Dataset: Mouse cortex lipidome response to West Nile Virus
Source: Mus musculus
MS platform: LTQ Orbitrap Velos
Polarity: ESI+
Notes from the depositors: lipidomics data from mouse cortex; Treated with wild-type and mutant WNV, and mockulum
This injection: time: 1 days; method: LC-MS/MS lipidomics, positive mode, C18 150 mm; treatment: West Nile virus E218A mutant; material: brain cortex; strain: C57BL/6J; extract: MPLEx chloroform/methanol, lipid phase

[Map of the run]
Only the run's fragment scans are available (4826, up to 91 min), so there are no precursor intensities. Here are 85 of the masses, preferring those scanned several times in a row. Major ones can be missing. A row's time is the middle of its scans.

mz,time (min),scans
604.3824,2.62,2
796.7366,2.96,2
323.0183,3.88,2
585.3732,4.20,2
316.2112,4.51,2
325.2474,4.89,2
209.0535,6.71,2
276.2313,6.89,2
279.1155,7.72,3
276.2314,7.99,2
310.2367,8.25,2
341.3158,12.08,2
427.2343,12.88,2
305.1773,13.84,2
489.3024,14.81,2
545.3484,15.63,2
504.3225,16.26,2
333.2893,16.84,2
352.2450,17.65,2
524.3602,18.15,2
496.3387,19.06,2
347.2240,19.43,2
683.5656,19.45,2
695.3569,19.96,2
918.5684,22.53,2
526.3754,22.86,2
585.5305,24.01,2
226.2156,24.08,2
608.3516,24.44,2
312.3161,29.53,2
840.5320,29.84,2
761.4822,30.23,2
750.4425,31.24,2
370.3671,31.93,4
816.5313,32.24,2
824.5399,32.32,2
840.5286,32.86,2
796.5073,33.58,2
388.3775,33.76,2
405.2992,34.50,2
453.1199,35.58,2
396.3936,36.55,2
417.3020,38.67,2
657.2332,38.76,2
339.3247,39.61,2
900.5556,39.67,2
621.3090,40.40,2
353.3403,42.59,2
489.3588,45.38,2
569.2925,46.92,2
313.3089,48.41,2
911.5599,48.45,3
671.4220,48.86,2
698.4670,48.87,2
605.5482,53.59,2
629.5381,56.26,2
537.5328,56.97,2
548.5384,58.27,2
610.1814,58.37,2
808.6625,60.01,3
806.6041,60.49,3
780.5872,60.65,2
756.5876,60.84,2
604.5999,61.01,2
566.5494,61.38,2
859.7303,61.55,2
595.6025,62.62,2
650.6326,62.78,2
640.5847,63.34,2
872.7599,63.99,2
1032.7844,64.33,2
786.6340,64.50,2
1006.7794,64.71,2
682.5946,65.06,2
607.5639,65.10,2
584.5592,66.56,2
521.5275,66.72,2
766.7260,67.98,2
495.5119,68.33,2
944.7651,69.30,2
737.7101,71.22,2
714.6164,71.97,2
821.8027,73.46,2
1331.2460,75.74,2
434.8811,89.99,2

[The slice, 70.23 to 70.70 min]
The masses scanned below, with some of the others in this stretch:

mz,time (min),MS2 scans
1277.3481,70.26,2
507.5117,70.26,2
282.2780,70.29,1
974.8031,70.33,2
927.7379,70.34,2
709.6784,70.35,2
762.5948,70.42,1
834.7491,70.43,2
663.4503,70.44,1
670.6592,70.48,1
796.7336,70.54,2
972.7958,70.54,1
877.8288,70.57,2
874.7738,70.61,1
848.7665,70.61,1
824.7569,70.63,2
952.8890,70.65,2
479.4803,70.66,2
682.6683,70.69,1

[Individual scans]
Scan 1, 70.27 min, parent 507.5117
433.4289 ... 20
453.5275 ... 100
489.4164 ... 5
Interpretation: Best ion formula, uncertain: C34H67O2+. A better scan would help confirm this. Some main peaks are unassigned, so the spectrum may be mixed.

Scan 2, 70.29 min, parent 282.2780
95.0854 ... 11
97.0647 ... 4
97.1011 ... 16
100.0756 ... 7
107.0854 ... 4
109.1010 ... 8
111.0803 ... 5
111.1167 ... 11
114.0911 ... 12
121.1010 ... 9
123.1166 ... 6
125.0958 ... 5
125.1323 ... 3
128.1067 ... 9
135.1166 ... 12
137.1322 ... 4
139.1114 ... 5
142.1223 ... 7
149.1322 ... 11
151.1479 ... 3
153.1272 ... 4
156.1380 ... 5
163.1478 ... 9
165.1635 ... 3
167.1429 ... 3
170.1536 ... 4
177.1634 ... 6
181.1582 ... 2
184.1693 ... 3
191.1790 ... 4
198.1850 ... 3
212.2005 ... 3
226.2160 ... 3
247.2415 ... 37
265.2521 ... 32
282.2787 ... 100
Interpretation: A weak lead: FA 18:1 amide, C18H35NO, [M+H]+. Estimated probability 0.53.
Annotated peaks:
- 95.0854 C7H11+ (C11H25NO lost)
- 97.0647 C6H9O+ (C12H27N lost)
- 97.1011 C7H13+ (C11H23NO lost)
- 100.0756 C5H10NO+ (C13H26 lost)
- 107.0854 C8H11+
- 109.1010 C8H13+ (C10H23NO lost)
- 111.0803 C7H11O+ (C11H25N lost)
- 111.1167 C8H15+ (C10H21NO lost)
- 114.0911 C6H12NO+ (C12H24 lost)
- 121.1010 C9H13+
- 123.1166 C9H15+ (C9H21NO lost)
- 125.0958 C8H13O+ (C10H23N lost)
- 125.1323 C9H17+ (C9H19NO lost)
- 128.1067 C7H14NO+ (C11H22 lost)
- 135.1166 C10H15+
- 137.1322 C10H17+ (C8H19NO lost)
- 139.1114 C9H15O+ (C9H21N lost)
- 142.1223 C8H16NO+ (C10H20 lost)
- 149.1322 C11H17+
- 151.1479 C11H19+ (C7H17NO lost)
- 153.1272 C10H17O+ (C8H19N lost)
- 156.1380 C9H18NO+ (C9H18 lost)
- 165.1635 C12H21+ (C6H15NO lost)
- 167.1429 C11H19O+ (C7H17N lost)
- 170.1536 C10H20NO+ (C8H16 lost)
- 181.1582 C12H21O+ (C6H15N lost)
- 184.1693 C11H22NO+ (C7H14 lost)
- 198.1850 C12H24NO+ (C6H12 lost)
- 212.2005 C13H26NO+ (C5H10 lost)
- 226.2160 C14H28NO+ (C4H8 lost)
- 247.2415 C18H31+ (H2O + NH3 lost)
- 265.2521 C18H33O+ (NH3 lost)
- 282.2787 C18H36NO+ precursor

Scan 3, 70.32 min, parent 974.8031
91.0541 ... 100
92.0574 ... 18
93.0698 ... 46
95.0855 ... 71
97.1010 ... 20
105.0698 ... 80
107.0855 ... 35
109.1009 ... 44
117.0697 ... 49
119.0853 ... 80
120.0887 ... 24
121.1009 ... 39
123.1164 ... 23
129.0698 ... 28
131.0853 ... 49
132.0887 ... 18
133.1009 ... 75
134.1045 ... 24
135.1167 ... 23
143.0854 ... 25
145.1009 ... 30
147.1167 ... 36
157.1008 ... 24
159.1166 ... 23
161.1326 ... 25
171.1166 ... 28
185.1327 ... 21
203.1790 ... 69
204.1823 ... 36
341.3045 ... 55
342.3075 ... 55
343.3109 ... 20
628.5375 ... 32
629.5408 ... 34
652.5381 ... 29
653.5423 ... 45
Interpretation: Best ion formula, uncertain: C63H106NO6+.

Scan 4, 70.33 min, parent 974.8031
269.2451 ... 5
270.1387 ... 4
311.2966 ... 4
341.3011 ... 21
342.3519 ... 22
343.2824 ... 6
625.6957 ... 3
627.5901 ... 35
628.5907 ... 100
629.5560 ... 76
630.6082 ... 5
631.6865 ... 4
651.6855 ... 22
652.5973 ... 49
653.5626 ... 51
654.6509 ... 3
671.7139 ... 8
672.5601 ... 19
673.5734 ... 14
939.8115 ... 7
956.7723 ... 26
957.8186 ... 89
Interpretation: Best ion formula, uncertain: C63H106NO6+. The selected precursor is its M+2 isotope peak. Estimated probability 0.77.

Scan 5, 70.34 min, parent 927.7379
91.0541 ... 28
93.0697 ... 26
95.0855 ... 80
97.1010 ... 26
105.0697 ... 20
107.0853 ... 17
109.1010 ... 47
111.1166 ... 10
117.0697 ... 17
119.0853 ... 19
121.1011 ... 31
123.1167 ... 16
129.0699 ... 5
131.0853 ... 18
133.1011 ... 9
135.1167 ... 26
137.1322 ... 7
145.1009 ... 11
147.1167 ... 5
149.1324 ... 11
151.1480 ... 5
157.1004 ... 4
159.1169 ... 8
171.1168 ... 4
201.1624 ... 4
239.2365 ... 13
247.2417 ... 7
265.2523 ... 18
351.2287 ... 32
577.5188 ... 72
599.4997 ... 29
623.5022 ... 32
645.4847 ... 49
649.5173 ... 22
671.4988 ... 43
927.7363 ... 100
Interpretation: Best ion formula, uncertain: C59H100NaO6+.
Annotated peaks:
- 91.0541 C7H7+
- 93.0697 C7H9+
- 95.0855 C7H11+
- 97.1010 C7H13+
- 105.0697 C8H9+
- 107.0853 C8H11+
- 109.1010 C8H13+
- 111.1166 C8H15+
- 117.0697 C9H9+
- 119.0853 C9H11+
- 121.1011 C9H13+
- 123.1167 C9H15+
- 129.0699 C10H9+
- 131.0853 C10H11+
- 133.1011 C10H13+
- 135.1167 C10H15+
- 137.1322 C10H17+
- 145.1009 C11H13+
- 147.1167 C11H15+
- 149.1324 C11H17+
- 151.1480 C11H19+
- 157.1004 C12H13+
- 159.1169 C12H15+
- 171.1168 C13H15+
- 239.2365 C16H31O+
- 247.2417 C18H31+
- 265.2523 C18H33O+
- 351.2287 C22H32NaO2+
- 599.4997 C37H68NaO4+
- 671.4988 C43H68NaO4+
- 927.7363 C59H100NaO6+ precursor

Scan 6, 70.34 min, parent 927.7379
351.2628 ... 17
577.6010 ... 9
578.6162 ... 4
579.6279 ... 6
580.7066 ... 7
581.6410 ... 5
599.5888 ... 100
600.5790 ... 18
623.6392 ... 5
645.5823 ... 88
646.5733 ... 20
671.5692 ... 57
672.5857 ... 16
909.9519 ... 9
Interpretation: Ion formula C59H100NaO6+; adduct and structure open. A better scan would help confirm this.

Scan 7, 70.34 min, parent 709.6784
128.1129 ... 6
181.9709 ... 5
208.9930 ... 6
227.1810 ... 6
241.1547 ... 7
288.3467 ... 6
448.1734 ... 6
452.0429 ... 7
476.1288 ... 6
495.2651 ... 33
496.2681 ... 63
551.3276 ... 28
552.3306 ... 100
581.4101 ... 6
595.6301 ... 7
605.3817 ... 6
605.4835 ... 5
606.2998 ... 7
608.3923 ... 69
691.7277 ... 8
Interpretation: Best ion formula, uncertain: C44H89N2O4+. This ion alone may not settle the call. Some main peaks are unassigned, so the spectrum may be mixed.

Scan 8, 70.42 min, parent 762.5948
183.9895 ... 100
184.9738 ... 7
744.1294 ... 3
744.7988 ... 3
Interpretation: Best ion formula, uncertain: C42H85NO8P+. A better scan would help confirm this.

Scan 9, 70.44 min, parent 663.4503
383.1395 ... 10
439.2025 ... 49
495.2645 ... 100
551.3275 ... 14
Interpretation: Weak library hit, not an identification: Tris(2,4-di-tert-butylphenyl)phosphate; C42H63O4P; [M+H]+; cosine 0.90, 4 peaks. Formula candidates: C42H64O4P+ 0.47; C44H59N2O3+ 0.28.

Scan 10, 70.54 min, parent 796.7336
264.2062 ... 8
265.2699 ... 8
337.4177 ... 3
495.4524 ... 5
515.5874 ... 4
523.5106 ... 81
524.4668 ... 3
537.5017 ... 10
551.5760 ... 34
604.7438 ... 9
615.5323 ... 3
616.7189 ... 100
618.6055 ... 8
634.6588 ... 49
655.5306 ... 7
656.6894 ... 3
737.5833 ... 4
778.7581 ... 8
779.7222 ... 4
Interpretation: Best ion formula, uncertain: C49H98NO6+. A better scan would help confirm this.

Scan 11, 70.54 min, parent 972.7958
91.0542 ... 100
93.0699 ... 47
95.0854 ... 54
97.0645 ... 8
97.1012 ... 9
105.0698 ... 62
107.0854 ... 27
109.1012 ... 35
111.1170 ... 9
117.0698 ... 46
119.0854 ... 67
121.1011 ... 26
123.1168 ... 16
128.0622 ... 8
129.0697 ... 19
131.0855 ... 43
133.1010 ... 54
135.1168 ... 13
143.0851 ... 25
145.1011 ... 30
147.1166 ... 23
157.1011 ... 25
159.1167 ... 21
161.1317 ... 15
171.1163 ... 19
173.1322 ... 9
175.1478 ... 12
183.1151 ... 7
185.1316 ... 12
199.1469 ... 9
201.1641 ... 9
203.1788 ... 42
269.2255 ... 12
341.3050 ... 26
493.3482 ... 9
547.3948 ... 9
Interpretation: C63H106NO6+; most likely C63H102O6 as [M+NH4]+. No structure assigned. Estimated probability 0.91. Class: Glycerolipids. A better scan would help confirm this.
Annotated peaks:
- 91.0542 C7H7+
- 93.0699 C7H9+
- 95.0854 C7H11+
- 97.0645 C6H9O+
- 97.1012 C7H13+
- 105.0698 C8H9+
- 107.0854 C8H11+
- 109.1012 C8H13+
- 111.1170 C8H15+
- 117.0698 C9H9+
- 119.0854 C9H11+
- 121.1011 C9H13+
- 123.1168 C9H15+
- 129.0697 C10H9+
- 131.0855 C10H11+
- 133.1010 C10H13+
- 135.1168 C10H15+
- 143.0851 C11H11+
- 145.1011 C11H13+
- 147.1166 C11H15+
- 157.1011 C12H13+
- 159.1167 C12H15+
- 161.1317 C12H17+
- 171.1163 C13H15+
- 173.1322 C13H17+
- 175.1478 C13H19+
- 185.1316 C14H17+
- 199.1469 C15H19+
- 201.1641 C15H21+
- 203.1788 C15H23+
- 269.2255 C20H29+
- 341.3050 C21H41O3+
- 493.3482 C36H45O+

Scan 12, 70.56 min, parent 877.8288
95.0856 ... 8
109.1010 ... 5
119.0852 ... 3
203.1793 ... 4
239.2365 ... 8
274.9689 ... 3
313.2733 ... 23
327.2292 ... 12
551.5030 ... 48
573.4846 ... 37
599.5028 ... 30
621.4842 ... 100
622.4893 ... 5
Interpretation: Best ion formula, uncertain: C55H109N2O5+. This ion alone may not settle the call.

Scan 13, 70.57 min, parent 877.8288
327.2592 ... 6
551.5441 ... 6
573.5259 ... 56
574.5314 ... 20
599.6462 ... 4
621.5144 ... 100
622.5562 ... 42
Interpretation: Best ion formula, uncertain: C55H109N2O5+. This ion alone may not settle the call.

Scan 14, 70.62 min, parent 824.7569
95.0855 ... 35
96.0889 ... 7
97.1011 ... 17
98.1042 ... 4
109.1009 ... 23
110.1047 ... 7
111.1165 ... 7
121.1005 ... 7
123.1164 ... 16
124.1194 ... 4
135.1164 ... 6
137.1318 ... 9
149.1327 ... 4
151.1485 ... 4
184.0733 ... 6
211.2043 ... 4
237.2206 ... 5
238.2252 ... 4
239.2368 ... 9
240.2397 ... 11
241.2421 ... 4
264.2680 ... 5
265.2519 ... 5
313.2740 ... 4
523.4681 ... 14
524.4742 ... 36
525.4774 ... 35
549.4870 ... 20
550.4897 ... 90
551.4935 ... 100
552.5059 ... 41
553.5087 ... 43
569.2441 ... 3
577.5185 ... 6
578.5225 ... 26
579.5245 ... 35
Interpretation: Low-mass fragments fit 137.1318 C10H17+, 135.1164 C10H15+, 123.1164 C9H15+, 121.1005 C9H13+, 111.1165 C8H15+, 109.1009 C8H13+, 97.1011 C7H13+, 95.0855 C7H11+.

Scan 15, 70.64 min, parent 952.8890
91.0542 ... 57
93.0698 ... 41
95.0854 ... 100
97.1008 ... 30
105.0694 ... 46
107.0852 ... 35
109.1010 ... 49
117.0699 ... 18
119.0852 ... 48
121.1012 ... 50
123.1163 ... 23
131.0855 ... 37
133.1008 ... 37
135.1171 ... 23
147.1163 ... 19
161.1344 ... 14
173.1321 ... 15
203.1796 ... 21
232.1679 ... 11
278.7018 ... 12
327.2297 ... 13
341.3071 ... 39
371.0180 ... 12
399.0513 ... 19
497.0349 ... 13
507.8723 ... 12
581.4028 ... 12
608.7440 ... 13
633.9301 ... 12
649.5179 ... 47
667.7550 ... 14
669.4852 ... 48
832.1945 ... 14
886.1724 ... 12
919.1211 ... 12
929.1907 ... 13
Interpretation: Low-mass fragments fit 173.1321 C13H17+, 147.1163 C11H15+, 135.1171 C10H15+, 133.1008 C10H13+, 131.0855 C10H11+, 123.1163 C9H15+, 121.1012 C9H13+, 119.0852 C9H11+, 117.0699 C9H9+, 109.1010 C8H13+, 107.0852 C8H11+, 105.0694 C8H9+, 97.1008 C7H13+, 95.0854 C7H11+, 93.0698 C7H9+, 91.0542 C7H7+. Often a marker: 91.0542 (benzyl or tropylium); isomers are possible.

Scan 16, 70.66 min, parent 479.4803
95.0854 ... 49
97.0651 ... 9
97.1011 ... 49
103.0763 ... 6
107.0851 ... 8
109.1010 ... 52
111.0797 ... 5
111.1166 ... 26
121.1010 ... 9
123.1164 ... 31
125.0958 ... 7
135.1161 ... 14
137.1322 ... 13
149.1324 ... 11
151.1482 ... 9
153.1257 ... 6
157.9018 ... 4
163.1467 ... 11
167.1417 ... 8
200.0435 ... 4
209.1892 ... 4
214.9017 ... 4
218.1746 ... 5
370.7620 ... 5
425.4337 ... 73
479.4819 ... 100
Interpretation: Best ion formula, uncertain: C32H63O2+. Estimated probability 0.58.
Annotated peaks:
- 95.0854 C7H11+
- 97.0651 C6H9O+
- 97.1011 C7H13+
- 107.0851 C8H11+
- 109.1010 C8H13+
- 111.0797 C7H11O+
- 111.1166 C8H15+
- 121.1010 C9H13+
- 123.1164 C9H15+
- 125.0958 C8H13O+
- 135.1161 C10H15+
- 137.1322 C10H17+
- 149.1324 C11H17+
- 151.1482 C11H19+
- 209.1892 C14H25O+
- 425.4337 C28H57O2+ (C4H6 lost)
- 479.4819 C32H63O2+ precursor

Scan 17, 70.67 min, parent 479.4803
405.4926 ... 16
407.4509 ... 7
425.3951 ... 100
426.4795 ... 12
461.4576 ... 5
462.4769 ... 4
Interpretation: Best ion formula, uncertain: C32H63O2+. A better scan would help confirm this. Some main peaks are unassigned, so the spectrum may be mixed.

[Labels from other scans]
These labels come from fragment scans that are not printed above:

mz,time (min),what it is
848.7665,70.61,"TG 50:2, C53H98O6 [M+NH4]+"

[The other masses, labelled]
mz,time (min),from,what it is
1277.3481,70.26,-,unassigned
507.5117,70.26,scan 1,tentatively C34H67O2+ (the spectrum may be mixed)
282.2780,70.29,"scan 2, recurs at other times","tentatively FA 18:1 amide, C18H35NO [M+H]+, usually a lab contaminant (perhaps background, or a peak's tail)"
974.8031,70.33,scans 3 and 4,perhaps an isotope peak of C63H106NO6+
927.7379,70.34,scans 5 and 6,tentatively C59H100NaO6+
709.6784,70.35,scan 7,tentatively C44H89N2O4+ (the spectrum may be mixed)
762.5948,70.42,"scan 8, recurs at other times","tentatively C42H85NO8P+ (perhaps background, or a peak's tail)"
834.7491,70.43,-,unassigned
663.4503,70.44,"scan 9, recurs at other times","unassigned (perhaps background, or a peak's tail)"
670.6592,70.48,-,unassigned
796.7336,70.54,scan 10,tentatively C49H98NO6+
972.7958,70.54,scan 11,probably C63H102O6 [M+NH4]+
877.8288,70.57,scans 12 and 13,tentatively C55H109N2O5+
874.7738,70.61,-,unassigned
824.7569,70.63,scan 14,unassigned
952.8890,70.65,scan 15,unassigned
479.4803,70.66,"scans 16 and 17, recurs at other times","tentatively C32H63O2+ (perhaps background, or a peak's tail)"
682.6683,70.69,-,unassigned